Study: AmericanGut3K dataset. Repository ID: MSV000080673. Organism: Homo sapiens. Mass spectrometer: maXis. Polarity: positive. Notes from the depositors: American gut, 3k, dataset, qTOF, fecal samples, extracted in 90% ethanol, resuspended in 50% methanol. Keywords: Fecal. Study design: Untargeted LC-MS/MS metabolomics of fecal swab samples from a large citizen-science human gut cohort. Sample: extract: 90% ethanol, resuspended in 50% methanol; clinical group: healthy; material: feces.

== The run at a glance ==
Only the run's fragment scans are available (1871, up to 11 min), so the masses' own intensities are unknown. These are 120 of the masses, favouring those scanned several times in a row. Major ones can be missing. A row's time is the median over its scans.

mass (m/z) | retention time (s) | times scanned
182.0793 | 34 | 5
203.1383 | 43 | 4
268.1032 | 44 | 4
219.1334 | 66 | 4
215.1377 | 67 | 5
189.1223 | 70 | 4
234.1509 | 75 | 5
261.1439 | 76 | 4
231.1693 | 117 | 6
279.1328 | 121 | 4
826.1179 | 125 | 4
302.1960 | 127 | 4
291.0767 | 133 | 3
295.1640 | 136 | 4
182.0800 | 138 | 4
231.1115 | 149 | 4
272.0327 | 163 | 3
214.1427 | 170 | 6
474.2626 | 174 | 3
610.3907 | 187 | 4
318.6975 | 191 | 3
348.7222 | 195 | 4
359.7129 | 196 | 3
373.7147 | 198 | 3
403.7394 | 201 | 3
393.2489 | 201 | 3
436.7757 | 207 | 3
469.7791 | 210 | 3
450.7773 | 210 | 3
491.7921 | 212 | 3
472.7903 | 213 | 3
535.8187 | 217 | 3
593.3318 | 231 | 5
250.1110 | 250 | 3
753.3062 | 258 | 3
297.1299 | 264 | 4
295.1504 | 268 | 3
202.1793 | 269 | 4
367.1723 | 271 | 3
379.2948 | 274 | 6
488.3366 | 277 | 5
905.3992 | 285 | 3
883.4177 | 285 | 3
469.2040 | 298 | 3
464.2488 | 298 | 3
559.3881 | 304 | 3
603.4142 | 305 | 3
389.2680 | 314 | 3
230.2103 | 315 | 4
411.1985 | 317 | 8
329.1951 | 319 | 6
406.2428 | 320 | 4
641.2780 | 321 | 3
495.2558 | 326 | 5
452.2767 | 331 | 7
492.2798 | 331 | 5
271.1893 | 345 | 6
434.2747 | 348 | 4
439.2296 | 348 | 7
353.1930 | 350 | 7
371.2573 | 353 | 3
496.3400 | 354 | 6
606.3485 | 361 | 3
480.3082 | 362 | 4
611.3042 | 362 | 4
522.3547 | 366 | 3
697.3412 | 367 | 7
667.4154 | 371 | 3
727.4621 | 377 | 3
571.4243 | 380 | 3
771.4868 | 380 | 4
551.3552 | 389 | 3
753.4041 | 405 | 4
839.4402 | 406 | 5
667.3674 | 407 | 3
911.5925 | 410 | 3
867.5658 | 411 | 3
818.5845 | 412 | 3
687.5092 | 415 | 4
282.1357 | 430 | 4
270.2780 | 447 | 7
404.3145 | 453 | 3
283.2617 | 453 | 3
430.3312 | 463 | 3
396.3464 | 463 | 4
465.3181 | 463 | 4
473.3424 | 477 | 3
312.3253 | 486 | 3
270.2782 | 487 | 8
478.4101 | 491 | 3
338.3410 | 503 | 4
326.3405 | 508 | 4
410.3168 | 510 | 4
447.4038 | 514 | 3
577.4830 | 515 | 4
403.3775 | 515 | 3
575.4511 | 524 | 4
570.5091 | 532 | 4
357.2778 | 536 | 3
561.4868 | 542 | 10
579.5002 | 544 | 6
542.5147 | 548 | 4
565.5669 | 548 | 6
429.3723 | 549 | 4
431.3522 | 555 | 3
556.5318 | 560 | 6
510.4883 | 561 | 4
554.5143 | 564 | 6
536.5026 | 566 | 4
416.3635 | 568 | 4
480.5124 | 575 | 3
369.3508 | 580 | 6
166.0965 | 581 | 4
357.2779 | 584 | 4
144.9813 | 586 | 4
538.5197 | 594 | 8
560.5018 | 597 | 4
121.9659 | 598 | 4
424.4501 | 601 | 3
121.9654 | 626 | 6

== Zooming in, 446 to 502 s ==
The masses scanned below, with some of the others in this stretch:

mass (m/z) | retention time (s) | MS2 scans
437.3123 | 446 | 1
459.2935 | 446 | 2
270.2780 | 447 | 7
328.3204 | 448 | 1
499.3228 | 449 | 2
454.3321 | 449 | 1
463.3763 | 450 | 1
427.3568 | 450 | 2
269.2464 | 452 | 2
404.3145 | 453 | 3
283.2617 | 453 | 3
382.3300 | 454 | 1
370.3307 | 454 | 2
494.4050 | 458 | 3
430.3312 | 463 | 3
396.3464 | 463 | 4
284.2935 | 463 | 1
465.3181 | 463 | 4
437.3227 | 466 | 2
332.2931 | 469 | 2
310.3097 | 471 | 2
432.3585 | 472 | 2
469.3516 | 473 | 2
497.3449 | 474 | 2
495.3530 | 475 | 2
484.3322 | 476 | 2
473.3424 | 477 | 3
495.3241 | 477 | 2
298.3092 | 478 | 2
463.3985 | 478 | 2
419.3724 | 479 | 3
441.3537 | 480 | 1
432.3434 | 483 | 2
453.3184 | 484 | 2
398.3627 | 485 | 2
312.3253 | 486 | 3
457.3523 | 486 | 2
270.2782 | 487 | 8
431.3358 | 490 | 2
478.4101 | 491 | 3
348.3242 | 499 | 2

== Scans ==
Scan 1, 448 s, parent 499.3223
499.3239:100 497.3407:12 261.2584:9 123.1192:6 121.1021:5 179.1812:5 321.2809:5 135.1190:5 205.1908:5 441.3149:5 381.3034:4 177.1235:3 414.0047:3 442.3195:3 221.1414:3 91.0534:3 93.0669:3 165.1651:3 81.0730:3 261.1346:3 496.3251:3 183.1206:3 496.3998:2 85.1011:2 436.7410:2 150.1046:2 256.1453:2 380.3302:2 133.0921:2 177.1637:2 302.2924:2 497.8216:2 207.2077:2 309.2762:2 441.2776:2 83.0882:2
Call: Small ions: 165.1651 C12H21+, 121.1021 C9H13+, 85.1011 C6H13+. Formula: undetermined. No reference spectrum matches.

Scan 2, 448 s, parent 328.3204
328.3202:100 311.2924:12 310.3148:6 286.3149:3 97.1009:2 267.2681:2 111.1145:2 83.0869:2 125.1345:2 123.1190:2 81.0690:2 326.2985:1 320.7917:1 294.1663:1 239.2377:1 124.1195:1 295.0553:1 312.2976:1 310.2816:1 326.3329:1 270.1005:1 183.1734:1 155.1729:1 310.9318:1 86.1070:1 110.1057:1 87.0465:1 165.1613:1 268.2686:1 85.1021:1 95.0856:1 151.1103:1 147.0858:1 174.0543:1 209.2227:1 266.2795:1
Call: Composition C20H42NO2+; not identified further. Class: Organonitrogen compounds.
Assigned peaks:
  81.0690 C6H9+
  83.0869 C6H11+
  85.1021 C6H13+
  95.0856 C7H11+
  97.1009 C7H13+
  151.1103 C10H15O+
  183.1734 C12H23O+
  239.2377 C16H31O+
  267.2681 C18H35O+
  311.2924 C20H39O2+
  328.3202 C20H42NO2+ precursor

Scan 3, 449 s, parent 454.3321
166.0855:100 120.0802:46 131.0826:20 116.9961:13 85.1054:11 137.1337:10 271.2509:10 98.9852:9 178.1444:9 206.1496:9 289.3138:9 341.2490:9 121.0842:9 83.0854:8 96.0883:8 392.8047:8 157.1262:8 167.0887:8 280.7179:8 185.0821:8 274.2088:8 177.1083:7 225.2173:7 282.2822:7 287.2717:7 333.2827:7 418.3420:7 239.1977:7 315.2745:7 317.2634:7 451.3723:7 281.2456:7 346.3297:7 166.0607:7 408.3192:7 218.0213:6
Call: Best ion formula, uncertain: C29H44NO3+. Class: Carboxylic acids and derivatives.
Assigned peaks:
  83.0854 C6H11+
  120.0802 C8H10N+
  137.1337 C10H17+
  166.0855 C9H12NO2+
  178.1444 C8H20NO3+
  239.1977 C15H27O2+
  281.2456 C18H33O2+
  287.2717 C21H35+
  341.2490 C23H33O2+

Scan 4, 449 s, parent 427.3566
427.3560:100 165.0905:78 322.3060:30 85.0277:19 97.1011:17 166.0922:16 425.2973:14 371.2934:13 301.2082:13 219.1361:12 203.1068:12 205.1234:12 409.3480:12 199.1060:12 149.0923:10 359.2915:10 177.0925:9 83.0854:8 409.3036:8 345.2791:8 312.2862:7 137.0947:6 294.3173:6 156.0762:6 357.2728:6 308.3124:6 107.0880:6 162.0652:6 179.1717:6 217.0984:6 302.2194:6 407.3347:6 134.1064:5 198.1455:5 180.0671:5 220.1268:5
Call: Best ion formula, uncertain: C29H47O2+.
Structure candidates for C29H46O2 [M+H]+, most likely first:
  CC(C)=CCCC(C)=CCCC(C)CCCC1(C)CCc2c(C)c(O)c(C)c(C)c2O1 0.39
  C=CC(C(C)CCC=C(C)CCCC(C)C)C1(C)CCc2c(C)c(O)c(C)c(C)c2O1 0.06
  CC(C)=CCCC(C)CCCC(C)=CCCC1(C)CCc2c(C)c(O)c(C)c(C)c2O1 (in silico) 0.03
  something else 0.52
Assigned peaks:
  83.0854 C6H11+
  85.0277 C4H5O2+
  97.1011 C7H13+
  137.0947 C9H13O+
  165.0905 C10H13O2+
  177.0925 C11H13O2+
  203.1068 C13H15O2+
  205.1234 C13H17O2+
  219.1361 C14H19O2+
  345.2791 C23H37O2+
  359.2915 C24H39O2+
  371.2934 C25H39O2+
  409.3480 C29H45O+
  427.3560 C29H47O2+ precursor

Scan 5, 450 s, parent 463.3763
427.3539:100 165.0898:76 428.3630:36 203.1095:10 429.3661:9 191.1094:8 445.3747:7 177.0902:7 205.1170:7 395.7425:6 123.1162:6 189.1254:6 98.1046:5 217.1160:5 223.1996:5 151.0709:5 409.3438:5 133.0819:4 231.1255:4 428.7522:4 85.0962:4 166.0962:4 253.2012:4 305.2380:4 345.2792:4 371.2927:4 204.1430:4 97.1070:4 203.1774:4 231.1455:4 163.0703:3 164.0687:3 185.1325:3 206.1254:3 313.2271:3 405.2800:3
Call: Tentatively Cc1c(C)c2c(c(C)c1O)CCC(C)(CCCC(C)CCCC(C)(O)CCCC(C)(C)O)O2 or a related isomer (C29H50O4, [M+H]+).
Structure candidates for C29H50O4 [M+H]+, most likely first:
  Cc1c(C)c2c(c(C)c1O)CCC(C)(CCCC(C)CCCC(C)(O)CCCC(C)(C)O)O2 0.37
  CC1=C(C)C(=O)C(CCC(C)(O)CCCC(C)CCCC(C)CCCC(C)(C)O)=C(C)C1=O 0.10
  Cc1c(C)c2c(c(C)c1O)CCC(C)(CCCC(C)CC(O)CC(C)CCCC(C)(C)O)O2 0.09
  Cc1c(C)c2c(c(C)c1O)CC(O)C(C)(CCCC(C)CCCC(C)CCCC(C)CO)O2 (in silico) 0.04
  something else 0.40
Assigned peaks:
  123.1162 C9H15+
  165.0898 C10H13O2+
  177.0902 C11H13O2+
  189.1254 C13H17O+
  409.3438 C29H45O+
  427.3539 C29H47O2+

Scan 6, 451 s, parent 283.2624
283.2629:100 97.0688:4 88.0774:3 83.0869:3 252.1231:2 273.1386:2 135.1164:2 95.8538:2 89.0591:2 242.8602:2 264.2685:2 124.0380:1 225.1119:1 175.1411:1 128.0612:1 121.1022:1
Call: Composition C18H35O2+; not identified further. This scan alone may not settle the call.

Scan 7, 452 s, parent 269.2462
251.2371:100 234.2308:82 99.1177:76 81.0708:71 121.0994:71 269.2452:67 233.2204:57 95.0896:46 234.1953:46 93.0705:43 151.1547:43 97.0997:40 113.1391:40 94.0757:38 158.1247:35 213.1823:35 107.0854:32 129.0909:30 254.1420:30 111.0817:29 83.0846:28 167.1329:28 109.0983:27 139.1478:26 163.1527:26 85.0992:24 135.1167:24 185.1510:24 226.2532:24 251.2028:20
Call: Composition C17H33O2+; not identified further.
Assigned peaks:
  81.0708 C6H9+
  83.0846 C6H11+
  93.0705 C7H9+
  97.0997 C7H13+
  99.1177 C7H15+
  107.0854 C8H11+
  111.0817 C7H11O+
  121.0994 C9H13+
  129.0909 C7H13O2+
  135.1167 C10H15+
  139.1478 C10H19+
  213.1823 C13H25O2+
  251.2371 C17H31O+
  269.2452 C17H33O2+ precursor

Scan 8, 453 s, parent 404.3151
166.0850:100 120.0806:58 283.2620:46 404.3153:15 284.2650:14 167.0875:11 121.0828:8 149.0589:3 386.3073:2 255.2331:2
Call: Likely formula C23H43NO3 ([M+Na]+, ion C23H43NNaO3+). Class: Carboxylic acids and derivatives. This ion alone may not settle the call.
Assigned peaks:
  120.0806 C8H10N+
  283.2620 C18H35O2+
  404.3153 C23H43NNaO3+ precursor

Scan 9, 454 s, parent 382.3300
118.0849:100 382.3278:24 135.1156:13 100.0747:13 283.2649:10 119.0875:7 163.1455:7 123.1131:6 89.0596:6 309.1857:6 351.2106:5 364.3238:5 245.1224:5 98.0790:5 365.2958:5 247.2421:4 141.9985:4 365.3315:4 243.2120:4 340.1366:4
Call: Elutes with scan 8, and together they fit one molecule, C23H43NO3, as [M+Na]+ there and [M+H]+ here. So this ion is probably C23H44NO3+.
Assigned peaks:
  100.0747 C5H10NO+
  118.0849 C5H12NO2+
  135.1156 C10H15+
  247.2421 C18H31+
  283.2649 C18H35O2+
  364.3238 C23H42NO2+
  382.3278 C23H44NO3+ precursor

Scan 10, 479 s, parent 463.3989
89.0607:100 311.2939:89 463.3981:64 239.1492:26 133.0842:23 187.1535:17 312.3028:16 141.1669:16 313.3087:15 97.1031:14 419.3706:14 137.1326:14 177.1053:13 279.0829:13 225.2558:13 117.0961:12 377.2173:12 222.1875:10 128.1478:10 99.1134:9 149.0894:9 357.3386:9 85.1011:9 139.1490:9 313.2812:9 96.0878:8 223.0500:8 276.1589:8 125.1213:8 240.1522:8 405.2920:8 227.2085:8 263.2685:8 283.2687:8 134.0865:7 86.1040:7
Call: Best ion formula, uncertain: C26H55O6+.
Structure candidates for C26H54O6 [M+H]+, most likely first:
  2-[2-[2-[2-(2-hexadecoxyethoxy)ethoxy]ethoxy]ethoxy]ethanol, CCCCCCCCCCCCCCCCOCCOCCOCCOCCOCCO 0.15
  CCCCCCCCC(CCCCCC)COCCOCCOCCOCCOCCO 0.05
  CCCCCCCCCCCCOCCOCCOCCOCCOCCOCCCC 0.05
  CCCCCCCCCCOCCOCCOCCOCCOCCOCCCCCC 0.04
  something else 0.71
Assigned peaks:
  85.1011 C6H13+
  137.1326 C10H17+
  139.1490 C10H19+
  225.2558 C16H33+
  239.1492 C10H23O6+
  313.3087 C20H41O2+
  357.3386 C22H45O3+
  419.3706 C24H51O5+
  463.3981 C26H55O6+ precursor

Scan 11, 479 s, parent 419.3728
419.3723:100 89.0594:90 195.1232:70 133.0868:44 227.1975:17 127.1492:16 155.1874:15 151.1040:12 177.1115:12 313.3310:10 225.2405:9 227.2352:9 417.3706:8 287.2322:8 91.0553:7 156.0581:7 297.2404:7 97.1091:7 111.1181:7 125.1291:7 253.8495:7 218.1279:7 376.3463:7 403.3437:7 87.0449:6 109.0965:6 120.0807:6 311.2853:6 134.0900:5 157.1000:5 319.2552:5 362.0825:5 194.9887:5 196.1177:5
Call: Best ion formula, uncertain: C24H51O5+.
Structure candidates for C24H50O5 [M+H]+, most likely first:
  2-[2-[2-(2-hexadecoxyethoxy)ethoxy]ethoxy]ethanol, CCCCCCCCCCCCCCCCOCCOCCOCCOCCO 0.39
  something else 0.61
Assigned peaks:
  87.0449 C4H7O2+
  91.0553 C7H7+
  111.1181 C8H15+
  127.1492 C9H19+
  195.1232 C8H19O5+
  227.2352 C15H31O+
  403.3437 C23H47O5+
  419.3723 C24H51O5+ precursor

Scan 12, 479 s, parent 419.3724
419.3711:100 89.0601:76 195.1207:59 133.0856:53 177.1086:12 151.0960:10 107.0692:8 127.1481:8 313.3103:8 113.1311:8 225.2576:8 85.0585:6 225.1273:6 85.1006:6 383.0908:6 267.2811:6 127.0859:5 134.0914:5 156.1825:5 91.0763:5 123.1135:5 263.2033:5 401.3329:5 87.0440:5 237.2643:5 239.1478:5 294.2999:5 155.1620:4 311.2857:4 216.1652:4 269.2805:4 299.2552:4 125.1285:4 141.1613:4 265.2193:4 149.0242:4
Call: Best ion formula, uncertain: C24H51O5+.
Structure candidates for C24H50O5 [M+H]+, most likely first:
  2-[2-[2-(2-hexadecoxyethoxy)ethoxy]ethoxy]ethanol, CCCCCCCCCCCCCCCCOCCOCCOCCOCCO 0.39
  something else 0.61
Assigned peaks:
  85.1006 C6H13+
  87.0440 C4H7O2+
  91.0763 C4H11O2+
  107.0692 C4H11O3+
  113.1311 C8H17+
  127.1481 C9H19+
  151.0960 C6H15O4+
  195.1207 C8H19O5+
  225.2576 C16H33+
  269.2805 C18H37O+
  313.3103 C20H41O2+
  419.3711 C24H51O5+ precursor

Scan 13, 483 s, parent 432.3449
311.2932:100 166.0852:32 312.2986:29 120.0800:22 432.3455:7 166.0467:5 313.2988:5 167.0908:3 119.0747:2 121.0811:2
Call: Composition C27H46NO3+; not identified further. This scan alone may not settle the call.
Assigned peaks:
  120.0800 C8H10N+
  166.0852 C9H12NO2+
  311.2932 C20H39O2+
  432.3455 C27H46NO3+ precursor

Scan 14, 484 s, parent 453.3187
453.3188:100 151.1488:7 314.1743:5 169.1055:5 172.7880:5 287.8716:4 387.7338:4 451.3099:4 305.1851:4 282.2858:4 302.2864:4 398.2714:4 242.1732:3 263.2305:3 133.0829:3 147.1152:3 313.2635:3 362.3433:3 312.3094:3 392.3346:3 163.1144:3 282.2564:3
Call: Best ion formula, uncertain: C26H45O6+. This scan alone may not settle the call.

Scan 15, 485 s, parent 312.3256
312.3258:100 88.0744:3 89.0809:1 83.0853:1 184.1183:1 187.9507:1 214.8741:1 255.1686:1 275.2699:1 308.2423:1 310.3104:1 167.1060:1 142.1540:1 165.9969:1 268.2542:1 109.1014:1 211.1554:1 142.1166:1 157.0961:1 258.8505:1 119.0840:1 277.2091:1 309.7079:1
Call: Best ion formula, uncertain: C20H42NO+.

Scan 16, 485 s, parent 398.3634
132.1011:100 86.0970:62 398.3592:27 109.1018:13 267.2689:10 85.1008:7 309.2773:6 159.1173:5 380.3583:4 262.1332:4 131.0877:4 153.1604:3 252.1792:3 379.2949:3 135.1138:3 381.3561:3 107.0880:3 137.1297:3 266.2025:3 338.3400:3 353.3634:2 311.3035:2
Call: Likely formula C24H47NO3 ([M+H]+, ion C24H48NO3+). Class: Carboxylic acids and derivatives.
Structure candidates for C24H47NO3 [M+H]+, most likely first:
  4-methyl-2-(octadecanoylamino)pentanoic acid, CCCCCCCCCCCCCCCCCC(=O)NC(CC(C)C)C(=O)O 0.35
  3-methyl-2-(octadecanoylamino)pentanoic acid, CCCCCCCCCCCCCCCCCC(=O)NC(C(=O)O)C(C)CC 0.05
  something else 0.60
Assigned peaks:
  85.1008 C6H13+
  86.0970 C5H12N+
  109.1018 C8H13+
  132.1011 C6H14NO2+
  159.1173 C12H15+
  267.2689 C18H35O+
  309.2773 C20H37O2+
  398.3592 C24H48NO3+ precursor

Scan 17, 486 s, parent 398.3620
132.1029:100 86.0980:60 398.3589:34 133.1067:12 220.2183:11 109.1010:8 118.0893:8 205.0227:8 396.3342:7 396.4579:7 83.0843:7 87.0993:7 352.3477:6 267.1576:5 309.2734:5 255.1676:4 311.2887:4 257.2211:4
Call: Tentatively 4-methyl-2-(octadecanoylamino)pentanoic acid, CCCCCCCCCCCCCCCCCC(=O)NC(CC(C)C)C(=O)O or a related isomer (C24H47NO3, [M+H]+). This scan alone may not settle the call.
Assigned peaks:
  83.0843 C6H11+
  86.0980 C5H12N+
  109.1010 C8H13+
  132.1029 C6H14NO2+
  398.3589 C24H48NO3+ precursor

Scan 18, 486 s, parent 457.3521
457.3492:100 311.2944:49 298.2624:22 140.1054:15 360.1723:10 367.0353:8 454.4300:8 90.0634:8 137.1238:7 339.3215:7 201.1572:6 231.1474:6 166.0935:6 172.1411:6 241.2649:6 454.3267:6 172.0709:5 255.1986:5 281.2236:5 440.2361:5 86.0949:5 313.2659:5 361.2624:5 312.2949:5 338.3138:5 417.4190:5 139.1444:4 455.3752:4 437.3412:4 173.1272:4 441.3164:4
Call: Neutral losses: C6H10O4 to 311.2944. Small ions: 86.0949 C5H12N+. Formula: undetermined. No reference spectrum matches.

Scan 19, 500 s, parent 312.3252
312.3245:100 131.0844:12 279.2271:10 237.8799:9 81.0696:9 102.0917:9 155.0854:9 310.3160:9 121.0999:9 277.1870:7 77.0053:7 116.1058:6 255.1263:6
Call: Composition C20H42NO+; not identified further. This scan alone may not settle the call.

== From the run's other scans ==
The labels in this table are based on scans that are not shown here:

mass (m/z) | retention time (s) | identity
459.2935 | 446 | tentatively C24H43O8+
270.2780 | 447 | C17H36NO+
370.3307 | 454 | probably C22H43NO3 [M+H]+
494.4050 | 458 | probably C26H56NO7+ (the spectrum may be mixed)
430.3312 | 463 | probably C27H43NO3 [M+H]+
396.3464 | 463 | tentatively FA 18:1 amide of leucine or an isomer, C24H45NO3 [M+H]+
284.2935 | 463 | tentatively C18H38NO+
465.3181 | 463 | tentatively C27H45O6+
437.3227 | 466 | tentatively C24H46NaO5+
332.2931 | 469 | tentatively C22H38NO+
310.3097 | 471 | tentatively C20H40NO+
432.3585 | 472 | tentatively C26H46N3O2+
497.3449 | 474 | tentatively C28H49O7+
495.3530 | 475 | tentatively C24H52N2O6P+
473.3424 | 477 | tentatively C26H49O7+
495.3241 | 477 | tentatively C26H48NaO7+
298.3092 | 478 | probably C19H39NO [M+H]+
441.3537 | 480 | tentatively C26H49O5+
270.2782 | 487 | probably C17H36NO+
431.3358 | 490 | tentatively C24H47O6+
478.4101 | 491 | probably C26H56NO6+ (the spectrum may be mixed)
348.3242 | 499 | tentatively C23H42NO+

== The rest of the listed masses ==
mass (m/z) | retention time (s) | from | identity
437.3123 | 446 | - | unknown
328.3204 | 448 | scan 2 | C20H42NO2+
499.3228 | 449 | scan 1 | unknown
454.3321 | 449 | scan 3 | tentatively C29H44NO3+
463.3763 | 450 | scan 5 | tentatively Cc1c(C)c2c(c(C)c1O)CCC(C)(CCCC(C)CCCC(C)(O)CCCC(C)(C)O)O2 or an isomer, C29H50O4 [M+H]+
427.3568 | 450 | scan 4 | tentatively C29H47O2+
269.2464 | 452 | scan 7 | C17H33O2+
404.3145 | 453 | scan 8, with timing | probably [M+Na]+ of the molecule that gives 382.3300 (C23H43NO3)
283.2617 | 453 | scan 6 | probably C18H35O2+
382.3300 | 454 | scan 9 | probably C23H43NO3 [M+H]+
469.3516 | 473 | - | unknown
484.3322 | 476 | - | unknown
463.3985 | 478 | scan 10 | tentatively C26H55O6+
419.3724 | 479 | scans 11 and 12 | tentatively C24H51O5+
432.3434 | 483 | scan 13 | probably C27H46NO3+
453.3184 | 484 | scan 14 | tentatively C26H45O6+
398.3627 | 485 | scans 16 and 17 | tentatively 4-methyl-2-(octadecanoylamino)pentanoic acid or an isomer, C24H47NO3 [M+H]+
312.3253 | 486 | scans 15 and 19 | tentatively C20H42NO+
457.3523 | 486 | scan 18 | unknown

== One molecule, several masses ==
- At 454 s, 2 masses probably come from one molecule, C23H43NO3: 382.3300 [M+H]+ and 404.3145 [M+Na]+.